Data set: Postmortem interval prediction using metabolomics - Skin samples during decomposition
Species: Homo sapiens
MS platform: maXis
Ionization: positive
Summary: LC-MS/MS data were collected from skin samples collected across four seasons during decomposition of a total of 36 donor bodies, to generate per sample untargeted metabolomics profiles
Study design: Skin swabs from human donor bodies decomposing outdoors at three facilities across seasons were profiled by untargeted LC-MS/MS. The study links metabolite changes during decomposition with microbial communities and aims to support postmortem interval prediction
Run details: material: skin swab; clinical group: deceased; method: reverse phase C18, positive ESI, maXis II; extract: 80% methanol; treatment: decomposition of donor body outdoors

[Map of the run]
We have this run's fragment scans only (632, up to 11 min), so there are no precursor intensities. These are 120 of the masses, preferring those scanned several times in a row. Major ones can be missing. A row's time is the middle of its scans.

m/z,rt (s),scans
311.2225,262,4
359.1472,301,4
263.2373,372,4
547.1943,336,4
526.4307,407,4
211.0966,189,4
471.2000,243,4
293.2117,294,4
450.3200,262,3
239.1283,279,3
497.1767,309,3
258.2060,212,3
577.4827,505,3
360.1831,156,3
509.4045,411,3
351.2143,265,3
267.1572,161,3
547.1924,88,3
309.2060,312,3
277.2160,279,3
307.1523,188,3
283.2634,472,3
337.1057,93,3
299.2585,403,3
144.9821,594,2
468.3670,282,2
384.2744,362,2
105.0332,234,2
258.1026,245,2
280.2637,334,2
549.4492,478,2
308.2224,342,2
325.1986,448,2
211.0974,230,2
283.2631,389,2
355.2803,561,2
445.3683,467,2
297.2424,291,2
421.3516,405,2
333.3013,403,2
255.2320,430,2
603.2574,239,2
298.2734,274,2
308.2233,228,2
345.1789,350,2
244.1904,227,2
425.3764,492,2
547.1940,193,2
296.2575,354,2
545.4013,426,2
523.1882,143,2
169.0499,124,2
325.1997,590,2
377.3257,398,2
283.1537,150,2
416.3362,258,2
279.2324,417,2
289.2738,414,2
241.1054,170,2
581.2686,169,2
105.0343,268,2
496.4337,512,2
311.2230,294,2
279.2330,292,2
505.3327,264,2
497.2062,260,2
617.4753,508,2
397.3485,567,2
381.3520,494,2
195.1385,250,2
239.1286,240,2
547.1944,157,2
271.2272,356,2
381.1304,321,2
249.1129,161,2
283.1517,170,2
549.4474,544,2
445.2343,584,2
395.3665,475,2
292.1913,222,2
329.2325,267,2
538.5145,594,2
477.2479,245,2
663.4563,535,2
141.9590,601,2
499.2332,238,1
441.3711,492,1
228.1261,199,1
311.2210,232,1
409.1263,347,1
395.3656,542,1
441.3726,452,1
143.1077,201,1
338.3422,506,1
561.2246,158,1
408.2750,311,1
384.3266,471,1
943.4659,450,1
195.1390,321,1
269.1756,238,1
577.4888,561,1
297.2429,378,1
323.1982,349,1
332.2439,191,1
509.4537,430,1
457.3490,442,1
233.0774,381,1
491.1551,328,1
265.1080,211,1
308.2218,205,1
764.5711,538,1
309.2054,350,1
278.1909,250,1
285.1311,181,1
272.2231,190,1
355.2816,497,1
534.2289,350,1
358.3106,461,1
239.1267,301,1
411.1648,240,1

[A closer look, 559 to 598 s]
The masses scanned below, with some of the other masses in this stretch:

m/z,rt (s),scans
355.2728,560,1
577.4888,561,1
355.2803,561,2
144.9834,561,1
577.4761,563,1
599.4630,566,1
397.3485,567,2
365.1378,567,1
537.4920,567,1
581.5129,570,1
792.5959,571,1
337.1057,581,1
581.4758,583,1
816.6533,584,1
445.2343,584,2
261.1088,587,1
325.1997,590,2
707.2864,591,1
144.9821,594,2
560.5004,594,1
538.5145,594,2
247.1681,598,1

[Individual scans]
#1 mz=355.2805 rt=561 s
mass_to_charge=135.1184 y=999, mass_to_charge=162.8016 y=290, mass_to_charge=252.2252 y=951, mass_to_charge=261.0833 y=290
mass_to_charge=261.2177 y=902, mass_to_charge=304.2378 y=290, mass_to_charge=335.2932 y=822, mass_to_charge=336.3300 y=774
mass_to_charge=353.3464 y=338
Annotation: Ion formula probably C21H39O4+. This scan alone may not settle the call.

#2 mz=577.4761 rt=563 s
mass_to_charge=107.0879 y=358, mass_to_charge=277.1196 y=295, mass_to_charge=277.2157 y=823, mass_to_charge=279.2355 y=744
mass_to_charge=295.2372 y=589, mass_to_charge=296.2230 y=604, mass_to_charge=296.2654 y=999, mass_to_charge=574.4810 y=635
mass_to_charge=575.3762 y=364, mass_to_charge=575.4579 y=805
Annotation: Ion formula probably C36H65O5+. This scan alone may not settle the call. Some main peaks are unassigned, so the spectrum may be mixed.

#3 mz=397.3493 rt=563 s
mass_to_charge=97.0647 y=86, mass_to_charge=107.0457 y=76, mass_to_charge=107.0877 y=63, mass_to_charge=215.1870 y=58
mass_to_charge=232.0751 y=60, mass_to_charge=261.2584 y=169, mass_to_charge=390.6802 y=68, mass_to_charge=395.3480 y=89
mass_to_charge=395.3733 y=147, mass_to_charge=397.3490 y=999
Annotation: Ion formula probably C28H45O+. This scan alone may not settle the call.

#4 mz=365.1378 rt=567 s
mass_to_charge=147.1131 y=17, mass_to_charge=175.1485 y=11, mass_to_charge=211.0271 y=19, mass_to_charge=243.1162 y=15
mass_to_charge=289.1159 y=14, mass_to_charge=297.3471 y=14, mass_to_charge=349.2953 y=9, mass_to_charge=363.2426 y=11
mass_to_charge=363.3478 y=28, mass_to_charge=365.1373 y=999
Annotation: Ion formula probably C20H22NaO5+. Another ion of the same compound would help confirm this.

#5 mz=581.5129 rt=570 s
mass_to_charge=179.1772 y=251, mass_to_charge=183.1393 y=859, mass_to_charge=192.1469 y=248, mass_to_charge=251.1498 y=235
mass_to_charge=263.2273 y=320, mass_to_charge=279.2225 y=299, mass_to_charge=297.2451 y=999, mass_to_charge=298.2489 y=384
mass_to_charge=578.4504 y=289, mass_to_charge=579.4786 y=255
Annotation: Ion formula probably C36H69O5+. This scan alone may not settle the call. Some main peaks are unassigned, so the spectrum may be mixed.

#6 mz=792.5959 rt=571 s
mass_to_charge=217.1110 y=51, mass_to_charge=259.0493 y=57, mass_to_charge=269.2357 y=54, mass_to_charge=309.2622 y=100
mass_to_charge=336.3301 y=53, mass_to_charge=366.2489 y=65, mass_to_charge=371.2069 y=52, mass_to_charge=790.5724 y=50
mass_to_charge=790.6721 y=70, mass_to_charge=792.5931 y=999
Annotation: A weak lead: HexCer 38:2;O3, C44H83NO9, [M+Na]+. Another ion of the same compound would help confirm this.
Peak formulas, by exact mass:
  m/z 792.5931 C44H83NNaO9+ (precursor)
  m/z 366.2489 C17H36NO7+

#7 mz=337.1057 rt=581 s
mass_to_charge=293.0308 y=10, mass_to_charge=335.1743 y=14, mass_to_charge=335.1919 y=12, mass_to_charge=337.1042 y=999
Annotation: Ion formula probably C20H17O5+.

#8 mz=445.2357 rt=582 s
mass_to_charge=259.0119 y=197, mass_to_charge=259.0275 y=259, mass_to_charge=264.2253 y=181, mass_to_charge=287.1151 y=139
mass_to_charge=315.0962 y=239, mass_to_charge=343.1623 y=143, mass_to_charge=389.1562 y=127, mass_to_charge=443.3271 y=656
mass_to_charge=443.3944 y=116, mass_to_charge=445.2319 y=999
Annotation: Ion formula probably C20H39NaO7P+. This scan alone may not settle the call.

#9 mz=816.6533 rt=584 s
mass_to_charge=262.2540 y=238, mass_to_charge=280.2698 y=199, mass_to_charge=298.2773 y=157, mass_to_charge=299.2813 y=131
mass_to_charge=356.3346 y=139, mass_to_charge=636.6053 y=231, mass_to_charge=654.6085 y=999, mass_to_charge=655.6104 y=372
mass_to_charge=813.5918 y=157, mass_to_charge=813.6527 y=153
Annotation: Probably HexCer 40:1;O4, C46H89NO10, as [M+H]+.
Peak formulas, by exact mass:
  m/z 654.6085 C40H80NO5+ (loss of C6H10O5)
  m/z 636.6053 C44H78NO+
  m/z 356.3346 C25H42N+
  m/z 298.2773 C18H36NO2+
  m/z 262.2540 C18H32N+

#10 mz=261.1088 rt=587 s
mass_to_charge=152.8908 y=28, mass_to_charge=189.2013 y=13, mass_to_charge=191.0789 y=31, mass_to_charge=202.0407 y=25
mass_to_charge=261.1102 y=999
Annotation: Composition C13H18NaO4+; not identified further. Another ion of the same compound would help confirm this.

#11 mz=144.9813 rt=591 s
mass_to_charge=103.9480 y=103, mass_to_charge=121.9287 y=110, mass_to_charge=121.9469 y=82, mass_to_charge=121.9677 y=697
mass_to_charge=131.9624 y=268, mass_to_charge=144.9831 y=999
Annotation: Ion formula probably C2H7ClO3P+. Some main peaks are unassigned, so the spectrum may be mixed.

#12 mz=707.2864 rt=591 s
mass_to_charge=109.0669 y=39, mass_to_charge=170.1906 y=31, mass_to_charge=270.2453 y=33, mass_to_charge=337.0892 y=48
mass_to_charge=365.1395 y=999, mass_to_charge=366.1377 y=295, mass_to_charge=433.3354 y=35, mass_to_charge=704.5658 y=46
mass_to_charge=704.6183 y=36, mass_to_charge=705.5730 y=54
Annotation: Tentatively Di(propylene glycol) dibenzoate, CC(COCC(C)OC(=O)c1ccccc1)OC(=O)c1ccccc1 (C20H22O5, [2M+Na]+). Another ion of the same compound would help confirm this.

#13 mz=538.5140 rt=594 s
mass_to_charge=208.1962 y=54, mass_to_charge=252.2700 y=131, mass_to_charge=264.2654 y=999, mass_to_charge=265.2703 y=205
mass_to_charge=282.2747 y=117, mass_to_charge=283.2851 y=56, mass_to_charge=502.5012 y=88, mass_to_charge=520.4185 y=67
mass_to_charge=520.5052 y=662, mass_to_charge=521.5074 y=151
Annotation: Composition C34H68NO3+; not identified further. This scan alone may not settle the call. Some main peaks are unassigned, so the spectrum may be mixed.

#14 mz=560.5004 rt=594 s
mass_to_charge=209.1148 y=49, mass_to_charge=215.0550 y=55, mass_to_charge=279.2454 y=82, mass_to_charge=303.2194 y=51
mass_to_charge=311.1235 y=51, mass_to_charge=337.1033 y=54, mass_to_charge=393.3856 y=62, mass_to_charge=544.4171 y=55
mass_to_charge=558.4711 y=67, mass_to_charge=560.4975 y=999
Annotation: Composition C34H67NNaO3+; not identified further. Another ion of the same compound would help confirm this.

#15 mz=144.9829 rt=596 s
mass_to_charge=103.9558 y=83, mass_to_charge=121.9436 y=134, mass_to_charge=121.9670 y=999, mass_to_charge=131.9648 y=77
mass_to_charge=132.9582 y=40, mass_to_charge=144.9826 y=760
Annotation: Ion formula probably C5H2N2NaS+. This scan alone may not settle the call. Some main peaks are unassigned, so the spectrum may be mixed.

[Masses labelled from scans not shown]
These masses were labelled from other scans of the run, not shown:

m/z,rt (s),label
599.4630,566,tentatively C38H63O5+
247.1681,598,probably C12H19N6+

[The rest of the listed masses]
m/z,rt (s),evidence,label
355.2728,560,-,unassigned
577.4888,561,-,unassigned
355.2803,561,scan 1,tentatively C21H39O4+
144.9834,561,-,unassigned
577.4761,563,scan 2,tentatively C36H65O5+ (the spectrum may be mixed)
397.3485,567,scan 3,tentatively C28H45O+
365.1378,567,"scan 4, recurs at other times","tentatively C20H22NaO5+ (perhaps background, or a peak's tail)"
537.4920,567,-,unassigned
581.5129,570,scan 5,tentatively C36H69O5+ (the spectrum may be mixed)
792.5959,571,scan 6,"tentatively HexCer 38:2;O3, C44H83NO9 [M+Na]+"
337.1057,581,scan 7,tentatively C20H17O5+
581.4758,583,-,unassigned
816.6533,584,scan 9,"likely HexCer 40:1;O4, C46H89NO10 [M+H]+"
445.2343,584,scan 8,tentatively C20H39NaO7P+
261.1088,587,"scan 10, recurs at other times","probably C13H18NaO4+ (perhaps background, or a peak's tail)"
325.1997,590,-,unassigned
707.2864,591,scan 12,"tentatively Di(propylene glycol) dibenzoate, C20H22O5 [2M+Na]+, usually a lab contaminant"
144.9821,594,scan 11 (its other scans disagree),tentatively C2H7ClO3P+ (the spectrum may be mixed)
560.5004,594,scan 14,probably C34H67NNaO3+
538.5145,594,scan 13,probably C34H68NO3+ (the spectrum may be mixed)